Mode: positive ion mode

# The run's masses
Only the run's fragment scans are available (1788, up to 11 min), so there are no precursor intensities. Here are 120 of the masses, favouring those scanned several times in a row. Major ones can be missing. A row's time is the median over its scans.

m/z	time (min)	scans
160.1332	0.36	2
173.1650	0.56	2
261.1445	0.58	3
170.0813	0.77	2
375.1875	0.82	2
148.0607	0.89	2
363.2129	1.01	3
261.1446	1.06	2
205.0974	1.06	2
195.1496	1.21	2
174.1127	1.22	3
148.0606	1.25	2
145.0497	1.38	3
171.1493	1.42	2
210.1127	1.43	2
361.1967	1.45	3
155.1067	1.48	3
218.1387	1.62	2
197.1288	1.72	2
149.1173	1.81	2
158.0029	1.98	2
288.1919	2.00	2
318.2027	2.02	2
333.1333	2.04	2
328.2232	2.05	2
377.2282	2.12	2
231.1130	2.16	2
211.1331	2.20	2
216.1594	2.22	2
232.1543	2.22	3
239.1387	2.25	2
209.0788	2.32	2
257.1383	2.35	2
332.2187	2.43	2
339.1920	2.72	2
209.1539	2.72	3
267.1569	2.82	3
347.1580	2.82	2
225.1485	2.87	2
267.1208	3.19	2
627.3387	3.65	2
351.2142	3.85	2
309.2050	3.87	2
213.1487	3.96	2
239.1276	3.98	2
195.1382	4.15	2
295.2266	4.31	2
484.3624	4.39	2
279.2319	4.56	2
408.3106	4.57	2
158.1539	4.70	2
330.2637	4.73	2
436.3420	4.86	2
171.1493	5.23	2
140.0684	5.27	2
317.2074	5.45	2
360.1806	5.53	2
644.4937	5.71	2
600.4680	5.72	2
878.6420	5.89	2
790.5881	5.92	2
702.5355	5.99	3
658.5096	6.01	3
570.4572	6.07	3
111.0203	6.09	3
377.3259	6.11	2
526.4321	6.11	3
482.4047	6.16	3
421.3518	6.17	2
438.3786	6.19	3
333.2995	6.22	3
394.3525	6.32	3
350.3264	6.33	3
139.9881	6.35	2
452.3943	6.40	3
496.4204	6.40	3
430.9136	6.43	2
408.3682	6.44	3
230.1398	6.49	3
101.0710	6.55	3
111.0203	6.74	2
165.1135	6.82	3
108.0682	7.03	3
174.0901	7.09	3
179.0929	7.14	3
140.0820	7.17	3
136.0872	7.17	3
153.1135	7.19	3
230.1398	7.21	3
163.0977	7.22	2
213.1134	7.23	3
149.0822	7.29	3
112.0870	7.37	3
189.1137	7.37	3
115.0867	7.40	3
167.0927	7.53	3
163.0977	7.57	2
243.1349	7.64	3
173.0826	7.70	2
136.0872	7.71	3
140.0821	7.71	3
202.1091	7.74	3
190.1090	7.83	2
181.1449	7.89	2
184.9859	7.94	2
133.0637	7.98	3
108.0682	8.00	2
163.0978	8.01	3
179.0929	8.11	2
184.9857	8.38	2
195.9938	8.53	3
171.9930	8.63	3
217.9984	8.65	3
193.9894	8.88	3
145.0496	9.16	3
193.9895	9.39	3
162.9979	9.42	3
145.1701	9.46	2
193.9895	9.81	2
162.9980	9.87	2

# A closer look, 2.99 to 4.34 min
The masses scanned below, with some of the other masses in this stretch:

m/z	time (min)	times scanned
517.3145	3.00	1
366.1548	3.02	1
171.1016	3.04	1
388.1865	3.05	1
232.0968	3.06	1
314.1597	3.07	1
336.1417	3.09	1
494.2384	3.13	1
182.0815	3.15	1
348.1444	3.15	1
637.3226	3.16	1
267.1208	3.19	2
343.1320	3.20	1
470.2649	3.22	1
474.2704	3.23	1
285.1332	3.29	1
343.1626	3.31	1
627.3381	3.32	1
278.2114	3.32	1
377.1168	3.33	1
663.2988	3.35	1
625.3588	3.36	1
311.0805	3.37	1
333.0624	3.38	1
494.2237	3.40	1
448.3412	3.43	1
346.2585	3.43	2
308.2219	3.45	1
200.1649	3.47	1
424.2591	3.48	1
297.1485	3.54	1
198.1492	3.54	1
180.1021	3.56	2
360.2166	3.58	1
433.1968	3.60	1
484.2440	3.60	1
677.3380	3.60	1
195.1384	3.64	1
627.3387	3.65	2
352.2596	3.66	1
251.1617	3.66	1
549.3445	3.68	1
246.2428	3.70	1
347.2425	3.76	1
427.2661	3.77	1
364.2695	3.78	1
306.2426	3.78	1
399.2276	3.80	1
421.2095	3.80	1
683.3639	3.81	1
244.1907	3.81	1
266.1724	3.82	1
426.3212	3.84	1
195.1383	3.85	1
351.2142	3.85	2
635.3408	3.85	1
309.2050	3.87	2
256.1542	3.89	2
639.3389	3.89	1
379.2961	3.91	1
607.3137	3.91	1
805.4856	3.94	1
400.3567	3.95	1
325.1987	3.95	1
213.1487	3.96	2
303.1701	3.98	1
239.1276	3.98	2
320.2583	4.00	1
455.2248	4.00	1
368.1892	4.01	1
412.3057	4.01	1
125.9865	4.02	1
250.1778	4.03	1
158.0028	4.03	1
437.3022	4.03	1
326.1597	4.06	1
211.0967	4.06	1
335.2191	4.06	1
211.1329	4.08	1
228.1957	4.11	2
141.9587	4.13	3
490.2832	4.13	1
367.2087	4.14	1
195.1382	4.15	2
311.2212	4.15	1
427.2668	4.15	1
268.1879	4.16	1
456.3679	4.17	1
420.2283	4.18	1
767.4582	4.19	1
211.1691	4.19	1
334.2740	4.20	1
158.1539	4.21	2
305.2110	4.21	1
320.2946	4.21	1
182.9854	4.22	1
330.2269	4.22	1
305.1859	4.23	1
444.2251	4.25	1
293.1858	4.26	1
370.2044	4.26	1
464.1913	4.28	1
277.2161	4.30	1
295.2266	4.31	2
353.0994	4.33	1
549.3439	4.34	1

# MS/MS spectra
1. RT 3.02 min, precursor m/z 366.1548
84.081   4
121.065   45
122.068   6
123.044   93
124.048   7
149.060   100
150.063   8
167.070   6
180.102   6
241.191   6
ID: Ion C18H24NO7+, likely [M+NH4]+ of C18H20O7; structure open.
Peak assignments: 180.102: C10H14NO2+ | 167.070: C9H11O3+ | 149.060: C9H9O2+ | 123.044: C7H7O2+ | 121.065: C8H9O+

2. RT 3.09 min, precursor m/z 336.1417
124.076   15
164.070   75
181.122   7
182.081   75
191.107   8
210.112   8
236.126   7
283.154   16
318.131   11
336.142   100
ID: Composition C15H23NNaO6+; not identified further. Another ion of the same compound would help confirm this.
Peak assignments: 336.142: precursor | 318.131: C15H21NNaO5+ (H2O lost) | 283.154: C15H23O5+ (NNaO lost) | 236.126: C11H19NNaO3+ | 210.112: C11H16NO3+ | 191.107: C12H15O2+ | 182.081: C9H12NO3+ | 181.122: C11H17O2+ | 164.070: C9H10NO2+ | 124.076: C7H10NO+

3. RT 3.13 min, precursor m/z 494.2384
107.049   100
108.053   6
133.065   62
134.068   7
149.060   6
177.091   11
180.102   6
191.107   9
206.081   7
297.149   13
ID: [M+NH4]+, C25H32O9, O=C(CCc1ccc(O)cc1)CC(CCc1ccc(O)cc1)OC1OC(CO)C(O)C(O)C1O, 1,7-bis(4-hydroxyphenyl)-5-[(2R,3R,4S,5S,6R)-3,4,5-trihydroxy-6-(hydroxymethyl)oxan-2-yl]oxyheptan-3-one [level 2] No standard was run, so an isomer is possible.
Peak assignments: 297.149: C19H21O3+ | 191.107: C12H15O2+ | 177.091: C11H13O2+ | 149.060: C9H9O2+ | 133.065: C9H9O+ | 107.049: C7H7O+

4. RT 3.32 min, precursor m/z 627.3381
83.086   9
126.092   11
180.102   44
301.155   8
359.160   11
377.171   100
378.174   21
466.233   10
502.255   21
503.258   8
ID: Ion C33H47N4O8+, likely [M+H]+ of C33H46N4O8; structure open. Class: Tetrapyrroles and derivatives.
Peak assignments: 502.255: C26H36N3O7+ | 466.233: C26H32N3O5+ | 377.171: C19H25N2O6+ | 359.160: C19H23N2O5+ | 301.155: C17H21N2O3+ | 180.102: C10H14NO2+ | 126.092: C7H12NO+ | 83.086: C6H11+

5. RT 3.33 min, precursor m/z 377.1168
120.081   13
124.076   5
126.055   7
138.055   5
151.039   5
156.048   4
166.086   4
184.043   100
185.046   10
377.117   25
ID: Ion C18H21N2O5S+, likely [M+H]+ of C18H20N2O5S; structure open.
Peak assignments: 377.117: precursor | 184.043: C8H10NO2S+ | 156.048: C7H10NOS+ | 151.039: C8H7O3+ | 138.055: C7H8NO2+ | 126.055: C6H8NO2+ | 124.076: C7H10NO+ | 120.081: C8H10N+

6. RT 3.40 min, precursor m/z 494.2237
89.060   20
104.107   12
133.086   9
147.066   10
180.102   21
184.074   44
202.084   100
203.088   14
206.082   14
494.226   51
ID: By mass alone: 133.086 C6H13O3+, 104.107 C5H14NO+, 89.060 C4H9O2+.

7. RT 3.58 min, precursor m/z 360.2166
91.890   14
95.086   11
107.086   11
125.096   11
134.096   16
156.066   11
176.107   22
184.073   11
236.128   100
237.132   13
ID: Composition C21H30NO4+; not identified further.
Peak assignments: 236.128: C13H18NO3+ | 176.107: C11H14NO+ | 156.066: C7H10NO3+ | 134.096: C9H12N+ | 125.096: C8H13O+ | 107.086: C8H11+ | 95.086: C7H11+

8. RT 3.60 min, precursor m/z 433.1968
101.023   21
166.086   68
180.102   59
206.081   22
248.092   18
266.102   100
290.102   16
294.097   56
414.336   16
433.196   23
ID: Composition C22H29N2O7+; not identified further.
Peak assignments: 433.196: precursor | 294.097: C14H16NO6+ | 290.102: C15H16NO5+ | 266.102: C13H16NO5+ | 248.092: C13H14NO4+ | 206.081: C11H12NO3+ | 180.102: C10H14NO2+ | 166.086: C9H12NO2+ | 101.023: C4H5O3+

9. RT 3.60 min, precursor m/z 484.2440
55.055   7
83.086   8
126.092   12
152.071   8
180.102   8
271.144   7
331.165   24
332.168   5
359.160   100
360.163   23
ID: Composition C26H34N3O6+; not identified further. Class: Tetrapyrroles and derivatives.
Peak assignments: 359.160: C19H23N2O5+ | 331.165: C18H23N2O4+ | 271.144: C16H19N2O2+ | 180.102: C10H14NO2+ | 152.071: C8H10NO2+ | 126.092: C7H12NO+ | 83.086: C6H11+ | 55.055: C4H7+

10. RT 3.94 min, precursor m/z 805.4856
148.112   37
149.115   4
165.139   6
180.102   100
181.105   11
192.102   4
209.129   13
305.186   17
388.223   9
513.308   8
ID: By mass alone: 165.139 C10H17N2+, 148.112 C10H14N+.

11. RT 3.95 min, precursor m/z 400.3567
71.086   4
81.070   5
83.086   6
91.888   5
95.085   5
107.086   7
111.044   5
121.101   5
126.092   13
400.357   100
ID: Tentative composition C27H46NO+.
Possible structures for C27H45NO [M+H]+ (probability): CC(C)CCCC(C)C1CCC2C3CC=C4CC(=NO)CCC4(C)C3CCC12C 0.11 | CC(C)CCCC(C)C1CCC2C3C(C)NC4=CC(=O)CCC4(C)C3CCC12C 0.10 | CC(C)CCCC(C)C1CCC2C3CCC4CC(=NO)C=CC4(C)C3CCC12C 0.08 | CC(C)CCCC(C)C1CCC2C3C(C)C=C4NC(=O)CCC4(C)C3CCC12C 0.06 | CC(C)CCCC(C)C1CCC2C3CC=C4N(C)C(=O)CCC4(C)C3CCC12C 0.04 | other 0.61
Peak assignments: 400.357: precursor | 126.092: C7H12NO+ | 121.101: C9H13+ | 107.086: C8H11+ | 95.085: C7H11+ | 83.086: C6H11+ | 81.070: C6H9+ | 71.086: C5H11+

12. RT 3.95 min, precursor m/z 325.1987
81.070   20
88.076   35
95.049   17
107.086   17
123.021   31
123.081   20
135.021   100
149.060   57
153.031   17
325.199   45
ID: Ion C16H30NaO5+, likely [M+Na]+ of C16H30O5; structure open. Another ion of the same compound would help confirm this.
Peak assignments: 325.199: precursor | 149.060: C9H9O2+ | 123.081: C8H11O+ | 107.086: C8H11+ | 95.049: C6H7O+ | 81.070: C6H9+

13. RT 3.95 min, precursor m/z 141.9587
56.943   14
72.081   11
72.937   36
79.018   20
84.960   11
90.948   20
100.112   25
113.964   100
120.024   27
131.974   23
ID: Reads as iron adduct ion (FeC3H4NO2+).

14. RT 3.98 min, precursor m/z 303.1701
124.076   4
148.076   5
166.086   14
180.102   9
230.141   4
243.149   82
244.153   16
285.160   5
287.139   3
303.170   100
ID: [M+H]+ of C17H22N2O3; a weak lead is CCC1=C(C)C(=O)NC1=Cc1[nH]c(C)c(CCC(=O)O)c1C or something close to it. Class: Tetrapyrroles and derivatives.
Possible structures for C17H22N2O3 [M+H]+ (probability): CCC1=C(C)C(=O)NC1=Cc1[nH]c(C)c(CCC(=O)O)c1C 0.29 | CCC1=C(CC)C(=Cc2[nH]cc(CCC(=O)O)c2C)NC1=O 0.05 | CCC1=C(C)C(=O)NC1=Cc1cc(C)c(CCCC(=O)O)[nH]1 0.04 | other 0.62
Peak assignments: 303.170: precursor | 287.139: C16H19N2O3+ (CH4 lost) | 285.160: C17H21N2O2+ (H2O lost) | 243.149: C15H19N2O+ (C2H4O2 lost) | 180.102: C10H14NO2+ | 166.086: C9H12NO2+ | 148.076: C9H10NO+ | 124.076: C7H10NO+

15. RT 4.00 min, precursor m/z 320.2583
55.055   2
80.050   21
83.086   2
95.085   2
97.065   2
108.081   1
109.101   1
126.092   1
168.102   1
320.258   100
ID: [M]+ of C20H34NO2; a weak lead is 15-pyridin-1-ium-1-ylpentadecanoic acid, O=C(O)CCCCCCCCCCCCCC[n+]1ccccc1 or something close to it.
Peak assignments: 320.258: precursor | 168.102: C9H14NO2+ | 126.092: C7H12NO+ | 109.101: C8H13+ | 108.081: C7H10N+ | 97.065: C6H9O+ | 95.085: C7H11+ | 83.086: C6H11+ | 80.050: C5H6N+ | 55.055: C4H7+

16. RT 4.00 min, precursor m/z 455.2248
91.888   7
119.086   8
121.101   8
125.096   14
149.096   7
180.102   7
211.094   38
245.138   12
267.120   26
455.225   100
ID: By mass alone: 125.096 C8H13O+, 121.101 C9H13+, 119.086 C9H11+.

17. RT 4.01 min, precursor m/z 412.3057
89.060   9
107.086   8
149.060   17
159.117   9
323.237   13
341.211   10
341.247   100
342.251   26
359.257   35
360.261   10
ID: Likely Norcholic acid, CC(CC(=O)O)C1CCC2C3C(O)CC4CC(O)CCC4(C)C3CC(O)C12C or a close isomer (C23H38O5, [M+NH4]+).
Possible structures for C23H38O5 [M+NH4]+ (probability): Norcholic acid, CC(CC(=O)O)C1CCC2C3C(O)CC4CC(O)CCC4(C)C3CC(O)C12C 0.18 | Noravicholic acid, CC(CC(=O)O)C1C(O)CC2C3C(O)CC4CC(O)CCC4(C)C3CCC21C 0.13 | CC(CCC(=O)O)C1CCC2C1C(O)CC1C2C(O)CC2CC(O)CCC21C 0.08 | CC12CCC(O)CC1CC(O)C1C2CC(O)C2(C)C(CCCC(=O)O)CCC12 0.06 | CC(CCC(=O)O)C1CCC2C3C(O)CC4CC(O)CCC4C3CC(O)C12C 0.06 | other 0.49
Peak assignments: 359.257: C23H35O3+ (2 H2O + NH3 lost) | 341.247: C23H33O2+ | 323.237: C23H31O+ | 159.117: C12H15+ | 149.060: C9H9O2+ | 107.086: C8H11+

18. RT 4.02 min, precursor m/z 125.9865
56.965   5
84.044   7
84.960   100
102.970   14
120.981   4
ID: Reads as calcium adduct ion (CaC3H4NO2+).

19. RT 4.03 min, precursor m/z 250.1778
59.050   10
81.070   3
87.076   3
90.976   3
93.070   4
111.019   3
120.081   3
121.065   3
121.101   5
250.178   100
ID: [M+Na]+ of C13H25NO2; a weak lead is 13-aminotridec-8-enoic acid, NCCCCC=CCCCCCCC(=O)O or something close to it. Class: Fatty Acyls. Another ion of the same compound would help confirm this.
Peak assignments: 250.178: precursor | 121.101: C9H13+ | 121.065: C8H9O+ | 120.081: C8H10N+ | 93.070: C7H9+ | 81.070: C6H9+ | 59.050: C3H7O+

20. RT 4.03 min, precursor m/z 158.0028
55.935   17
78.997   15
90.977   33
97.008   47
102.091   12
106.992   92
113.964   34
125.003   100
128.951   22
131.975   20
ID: No confident match or formula.

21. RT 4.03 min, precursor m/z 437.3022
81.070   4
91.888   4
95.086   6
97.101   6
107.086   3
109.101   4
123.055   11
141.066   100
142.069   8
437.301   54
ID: By mass alone: 141.066 C6H9N2O2+, 123.055 C6H7N2O+, 97.101 C7H13+, 95.086 C7H11+. Ranked ion formulas (unconfirmed): C24H41N2O5+, score 0.19.

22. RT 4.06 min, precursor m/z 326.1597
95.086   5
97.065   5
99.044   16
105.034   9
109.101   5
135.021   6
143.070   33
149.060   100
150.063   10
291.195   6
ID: Ion C16H24NO6+, likely [M+NH4]+ of C16H20O6; structure open. Class: Benzene and substituted derivatives.
Possible structures for C16H20O6 [M+NH4]+ (probability): CC(=O)CCC(=O)OCCOCCOC(=O)c1ccccc1 (in silico) 0.20 | other 0.80
Peak assignments: 149.060: C9H9O2+ | 143.070: C7H11O3+ | 109.101: C8H13+ | 105.034: C7H5O+ | 99.044: C5H7O2+ | 97.065: C6H9O+ | 95.086: C7H11+

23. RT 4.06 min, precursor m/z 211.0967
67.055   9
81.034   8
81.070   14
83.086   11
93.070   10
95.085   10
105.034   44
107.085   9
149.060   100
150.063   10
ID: Likely 2-(2-Hydroxyethoxy)ethyl benzoate, O=C(OCCOCCO)c1ccccc1 (C11H14O4, [M+H]+).
Possible structures for C11H14O4 [M+H]+ (probability): 2-(2-Hydroxyethoxy)ethyl benzoate, O=C(OCCOCCO)c1ccccc1 0.74 | other 0.26
Peak assignments: 149.060: C9H9O2+ (piece *CCOC(=O)c1ccccc1) | 107.085: C8H11+ | 105.034: C7H5O+ benzoyl | 95.085: C7H11+ | 93.070: C7H9+ | 83.086: C6H11+ | 81.070: C6H9+ | 81.034: C5H5O+ | 67.055: C5H7+

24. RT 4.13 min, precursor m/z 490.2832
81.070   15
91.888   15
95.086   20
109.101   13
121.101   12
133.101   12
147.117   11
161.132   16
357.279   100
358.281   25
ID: Ion C24H44NO7S+, likely [M+NH4]+ of C24H40O7S; structure open.

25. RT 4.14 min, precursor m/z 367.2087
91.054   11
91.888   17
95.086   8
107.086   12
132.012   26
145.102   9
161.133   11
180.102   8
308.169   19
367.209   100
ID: Tentative composition C18H32NaO6+. This scan alone may not settle the call.

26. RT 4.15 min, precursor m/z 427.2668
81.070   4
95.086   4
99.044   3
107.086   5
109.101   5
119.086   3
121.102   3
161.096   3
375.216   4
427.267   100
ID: Ion C21H40NaO7+, likely [M+Na]+ of C21H40O7; structure open. Another ion of the same compound would help confirm this.
Peak assignments: 427.267: precursor | 161.096: C11H13O+ | 121.102: C9H13+ | 119.086: C9H11+ | 109.101: C8H13+ | 107.086: C8H11+ | 99.044: C5H7O2+ | 95.086: C7H11+ | 81.070: C6H9+

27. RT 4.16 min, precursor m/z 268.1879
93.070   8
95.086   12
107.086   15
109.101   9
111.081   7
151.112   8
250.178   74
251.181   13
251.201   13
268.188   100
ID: Losses from the precursor: H2O to 250.178. Ranked ion formulas (unconfirmed): C13H27NNaO3+, score 0.20.

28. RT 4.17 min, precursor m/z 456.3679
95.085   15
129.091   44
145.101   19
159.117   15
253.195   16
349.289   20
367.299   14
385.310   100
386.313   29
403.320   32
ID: [M+NH4]+ of C26H46O5; a weak lead is CC(O)C(O)CCC(C)C1CCC2C3C(O)CC4CC(O)CCC4(C)C3CC(O)C12C or something close to it.
Possible structures for C26H46O5 [M+NH4]+ (probability): CC(O)C(O)CCC(C)C1CCC2C3C(O)CC4CC(O)CCC4(C)C3CC(O)C12C 0.22 | CC(CCC(O)CCO)C1CCC2C3C(O)CC4CC(O)CCC4(C)C3CC(O)C12C 0.13 | other 0.65
Peak assignments: 403.320: C26H43O3+ (2 H2O + NH3 lost) | 385.310: C26H41O2+ | 367.299: C26H39O+ | 159.117: C12H15+ | 145.101: C11H13+ | 129.091: C7H13O2+ | 95.085: C7H11+

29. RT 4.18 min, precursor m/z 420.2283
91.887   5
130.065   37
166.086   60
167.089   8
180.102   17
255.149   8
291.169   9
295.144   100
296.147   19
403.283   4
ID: Tentative composition C25H30N3O3+.
Peak assignments: 295.144: C18H19N2O2+ | 291.169: C16H23N2O3+ | 255.149: C16H19N2O+ | 180.102: C10H14NO2+ | 166.086: C9H12NO2+ | 130.065: C9H8N+

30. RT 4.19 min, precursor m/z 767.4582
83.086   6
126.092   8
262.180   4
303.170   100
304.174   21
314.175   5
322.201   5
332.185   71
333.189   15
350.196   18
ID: By mass alone: 126.092 C7H12NO+, 83.086 C6H11+.

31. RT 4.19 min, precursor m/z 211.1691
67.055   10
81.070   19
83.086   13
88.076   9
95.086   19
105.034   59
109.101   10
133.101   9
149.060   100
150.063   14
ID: Ion C13H23O2+, likely [M+H]+ of C13H22O2; structure open. Some main peaks are unassigned, so the spectrum may be mixed.

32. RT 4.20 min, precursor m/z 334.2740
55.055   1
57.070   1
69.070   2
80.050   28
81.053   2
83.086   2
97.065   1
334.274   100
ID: Likely 16-pyridin-1-ium-1-ylhexadecanoic acid, O=C(O)CCCCCCCCCCCCCCC[n+]1ccccc1 or a close isomer (C21H36NO2, [M]+).
Peak assignments: 334.274: precursor | 83.086: C6H11+ | 80.050: C5H6N+ | 69.070: C5H9+ | 57.070: C4H9+

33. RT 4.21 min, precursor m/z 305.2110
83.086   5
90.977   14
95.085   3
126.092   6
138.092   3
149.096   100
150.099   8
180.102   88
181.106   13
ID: Composition C19H29O3+; not identified further. This scan alone may not settle the call. Some main peaks are unassigned, so the spectrum may be mixed.

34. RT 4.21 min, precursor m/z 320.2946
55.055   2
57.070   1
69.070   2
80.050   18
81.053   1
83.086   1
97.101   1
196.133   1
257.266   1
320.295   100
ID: Ion C21H38NO+, likely [M]+ of C21H38NO; structure open.
Possible structures for C21H38NO [M]+ (probability): 16-pyridin-1-ium-1-ylhexadecan-1-ol, OCCCCCCCCCCCCCCCC[n+]1ccccc1 0.16 | other 0.84
Peak assignments: 320.295: precursor | 97.101: C7H13+ | 83.086: C6H11+ | 80.050: C5H6N+ | 69.070: C5H9+ | 57.070: C4H9+ | 55.055: C4H7+

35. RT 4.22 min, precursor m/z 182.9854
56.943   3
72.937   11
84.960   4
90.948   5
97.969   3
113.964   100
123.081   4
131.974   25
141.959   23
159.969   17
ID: Likely inorganic or metal-containing ion.

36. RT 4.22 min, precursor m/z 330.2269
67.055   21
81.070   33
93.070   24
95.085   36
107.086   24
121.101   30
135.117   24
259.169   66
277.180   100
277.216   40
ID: Ion C17H32NO5+, likely [M+NH4]+ of C17H28O5; structure open.
Peak assignments: 277.180: C17H25O3+ (2 H2O + NH3 lost) | 259.169: C17H23O2+ | 135.117: C10H15+ | 121.101: C9H13+ | 107.086: C8H11+ | 95.085: C7H11+ | 93.070: C7H9+ | 81.070: C6H9+ | 67.055: C5H7+

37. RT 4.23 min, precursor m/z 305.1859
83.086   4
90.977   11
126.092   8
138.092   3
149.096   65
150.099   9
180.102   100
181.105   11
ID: Tentative composition C17H25N2O3+. Another ion of the same compound would help confirm this.
Peak assignments: 180.102: C10H14NO2+ | 149.096: C10H13O+ | 126.092: C7H12NO+ | 83.086: C6H11+

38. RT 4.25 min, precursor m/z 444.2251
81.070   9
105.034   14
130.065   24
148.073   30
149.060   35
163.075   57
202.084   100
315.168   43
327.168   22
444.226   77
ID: Tentative composition C21H34NO9+. This scan alone may not settle the call.
Peak assignments: 444.226: precursor | 327.168: C16H25NO6+• | 315.168: C15H25NO6+• | 163.075: C10H11O2+ | 149.060: C9H9O2+ | 105.034: C7H5O+ | 81.070: C6H9+

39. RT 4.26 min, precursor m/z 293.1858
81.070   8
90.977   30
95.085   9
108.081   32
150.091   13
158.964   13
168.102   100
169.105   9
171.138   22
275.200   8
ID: Composition C16H25N2O3+; not identified further. This scan alone may not settle the call.
Peak assignments: 171.138: C10H19O2+ | 168.102: C9H14NO2+ | 150.091: C9H12NO+ | 108.081: C7H10N+ | 95.085: C7H11+ | 81.070: C6H9+

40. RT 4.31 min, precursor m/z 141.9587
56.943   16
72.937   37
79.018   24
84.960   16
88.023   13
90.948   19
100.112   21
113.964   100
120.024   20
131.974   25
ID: Likely inorganic or metal-containing ion.

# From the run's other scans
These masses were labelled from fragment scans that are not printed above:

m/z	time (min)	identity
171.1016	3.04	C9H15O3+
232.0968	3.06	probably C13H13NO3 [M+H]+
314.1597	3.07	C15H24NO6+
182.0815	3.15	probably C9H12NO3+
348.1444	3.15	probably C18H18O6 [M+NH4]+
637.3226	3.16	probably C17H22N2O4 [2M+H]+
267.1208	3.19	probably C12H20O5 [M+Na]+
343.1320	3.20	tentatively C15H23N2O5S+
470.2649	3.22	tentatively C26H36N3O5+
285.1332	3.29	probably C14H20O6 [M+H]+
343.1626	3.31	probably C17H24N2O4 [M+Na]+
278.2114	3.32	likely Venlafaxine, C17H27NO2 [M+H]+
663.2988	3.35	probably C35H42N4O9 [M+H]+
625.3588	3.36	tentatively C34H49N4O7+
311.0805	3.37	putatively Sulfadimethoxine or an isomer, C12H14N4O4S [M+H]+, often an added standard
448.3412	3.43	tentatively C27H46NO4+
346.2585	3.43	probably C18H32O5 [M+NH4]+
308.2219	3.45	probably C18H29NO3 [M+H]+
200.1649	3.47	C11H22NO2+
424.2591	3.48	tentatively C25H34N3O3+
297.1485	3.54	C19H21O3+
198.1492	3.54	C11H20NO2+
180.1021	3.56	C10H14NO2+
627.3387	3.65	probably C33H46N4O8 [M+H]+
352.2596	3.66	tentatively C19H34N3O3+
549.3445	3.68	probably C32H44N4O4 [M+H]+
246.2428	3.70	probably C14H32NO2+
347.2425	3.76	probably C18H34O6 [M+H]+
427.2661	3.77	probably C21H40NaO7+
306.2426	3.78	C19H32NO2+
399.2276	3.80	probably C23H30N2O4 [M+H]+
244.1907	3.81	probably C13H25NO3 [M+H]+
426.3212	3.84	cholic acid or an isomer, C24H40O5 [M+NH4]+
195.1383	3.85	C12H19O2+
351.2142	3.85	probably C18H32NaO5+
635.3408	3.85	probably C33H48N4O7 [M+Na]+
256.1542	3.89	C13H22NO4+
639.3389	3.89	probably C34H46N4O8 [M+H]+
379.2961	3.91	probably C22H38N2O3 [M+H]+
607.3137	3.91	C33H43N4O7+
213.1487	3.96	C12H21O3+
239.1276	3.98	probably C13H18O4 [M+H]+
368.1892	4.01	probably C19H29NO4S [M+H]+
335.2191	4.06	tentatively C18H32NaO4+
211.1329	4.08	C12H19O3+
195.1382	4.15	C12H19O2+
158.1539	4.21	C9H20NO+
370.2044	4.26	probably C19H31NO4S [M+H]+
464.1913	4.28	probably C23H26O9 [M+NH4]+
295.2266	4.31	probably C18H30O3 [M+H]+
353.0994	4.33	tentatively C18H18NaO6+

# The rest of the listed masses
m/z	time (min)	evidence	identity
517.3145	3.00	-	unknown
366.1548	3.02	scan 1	probably C18H20O7 [M+NH4]+
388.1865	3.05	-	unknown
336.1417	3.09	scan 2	probably C15H23NNaO6+
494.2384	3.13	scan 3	putatively 1,7-bis(4-hydroxyphenyl)-5-[(2R,3R,4S,5S,6R)-3,4,5-trihydroxy-6-(hydroxymethyl)oxan-2-yl]oxyheptan-3-one or an isomer, C25H32O9 [M+NH4]+
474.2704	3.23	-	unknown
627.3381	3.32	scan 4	probably C33H46N4O8 [M+H]+
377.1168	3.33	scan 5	probably C18H20N2O5S [M+H]+
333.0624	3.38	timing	probably [M+Na]+ of the molecule that gives 311.0805 (putatively Sulfadimethoxine or an isomer), often an added standard
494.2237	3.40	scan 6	unknown
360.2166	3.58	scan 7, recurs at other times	C21H30NO4+ (perhaps background, or a peak's tail)
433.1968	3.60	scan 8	C22H29N2O7+
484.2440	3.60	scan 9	C26H34N3O6+
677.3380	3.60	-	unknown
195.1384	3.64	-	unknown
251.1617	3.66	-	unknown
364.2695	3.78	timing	probably [M+NH4]+ of the molecule that gives 347.2425 (C18H34O6)
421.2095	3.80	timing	probably [M+Na]+ of the molecule that gives 399.2276 (C23H30N2O4)
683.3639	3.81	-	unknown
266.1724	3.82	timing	probably [M+Na]+ of the molecule that gives 244.1907 (C13H25NO3)
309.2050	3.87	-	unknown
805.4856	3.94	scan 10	unknown
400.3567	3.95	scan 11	tentatively C27H46NO+
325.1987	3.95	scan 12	probably C16H30O5 [M+Na]+
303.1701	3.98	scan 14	tentatively CCC1=C(C)C(=O)NC1=Cc1[nH]c(C)c(CCC(=O)O)c1C or an isomer, C17H22N2O3 [M+H]+
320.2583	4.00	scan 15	tentatively 15-pyridin-1-ium-1-ylpentadecanoic acid or an isomer, C20H34NO2 [M]+
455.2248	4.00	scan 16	unknown
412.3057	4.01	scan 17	likely Norcholic acid or an isomer, C23H38O5 [M+NH4]+
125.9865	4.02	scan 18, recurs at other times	probably a calcium adduct ion (perhaps background, or a peak's tail)
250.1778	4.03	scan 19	tentatively 13-aminotridec-8-enoic acid or an isomer, C13H25NO2 [M+Na]+
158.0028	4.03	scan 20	unknown
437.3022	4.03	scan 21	unknown
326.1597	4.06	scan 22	probably C16H20O6 [M+NH4]+
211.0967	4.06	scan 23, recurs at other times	likely 2-(2-Hydroxyethoxy)ethyl benzoate, C11H14O4 [M+H]+, usually a lab contaminant (perhaps background, or a peak's tail)
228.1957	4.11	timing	probably [M+H]+ of the molecule that gives 250.1778 (tentatively 13-aminotridec-8-enoic acid or an isomer)
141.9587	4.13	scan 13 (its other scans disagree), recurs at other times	probably an iron adduct ion (perhaps background, or a peak's tail)
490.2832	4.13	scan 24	probably C24H40O7S [M+NH4]+
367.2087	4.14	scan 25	tentatively C18H32NaO6+
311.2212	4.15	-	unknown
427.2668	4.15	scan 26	probably C21H40O7 [M+Na]+
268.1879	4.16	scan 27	unknown
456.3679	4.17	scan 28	tentatively CC(O)C(O)CCC(C)C1CCC2C3C(O)CC4CC(O)CCC4(C)C3CC(O)C12C or an isomer, C26H46O5 [M+NH4]+
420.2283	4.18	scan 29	tentatively C25H30N3O3+
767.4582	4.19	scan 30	unknown
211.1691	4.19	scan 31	probably C13H22O2 [M+H]+ (the spectrum may be mixed)
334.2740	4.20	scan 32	likely 16-pyridin-1-ium-1-ylhexadecanoic acid or an isomer, C21H36NO2 [M]+
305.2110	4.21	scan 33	probably C19H29O3+ (the spectrum may be mixed)
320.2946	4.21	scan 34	probably C21H38NO [M]+
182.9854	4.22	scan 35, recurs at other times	probably an inorganic or metal-containing ion (perhaps background, or a peak's tail)
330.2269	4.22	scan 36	probably C17H28O5 [M+NH4]+
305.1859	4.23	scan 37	tentatively C17H25N2O3+
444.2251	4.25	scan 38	tentatively C21H34NO9+
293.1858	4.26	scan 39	probably C16H25N2O3+
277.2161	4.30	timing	probably [M+H-H2O]+ of the molecule that gives 295.2266 (C18H30O3)
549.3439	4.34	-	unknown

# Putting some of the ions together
- At 3.37 min, 2 masses probably come from one molecule, putatively Sulfadimethoxine or an isomer (C12H14N4O4S), often an added standard: 311.0805 [M+H]+ and 333.0624 [M+Na]+.
- At 3.76 min, 2 masses probably come from one molecule, C18H34O6: 347.2425 [M+H]+ and 364.2695 [M+NH4]+.
- At 3.80 min, 2 masses probably come from one molecule, C23H30N2O4: 399.2276 [M+H]+ and 421.2095 [M+Na]+.
- At 3.81 min, 2 masses probably come from one molecule, C13H25NO3: 244.1907 [M+H]+ and 266.1724 [M+Na]+.
- At 4.03 min, 2 masses probably come from one molecule, tentatively 13-aminotridec-8-enoic acid or an isomer (C13H25NO2): 250.1778 [M+Na]+ and 228.1957 [M+H]+.
- At 4.31 min, 2 masses probably come from one molecule, C18H30O3: 295.2266 [M+H]+ and 277.2161 [M+H-H2O]+.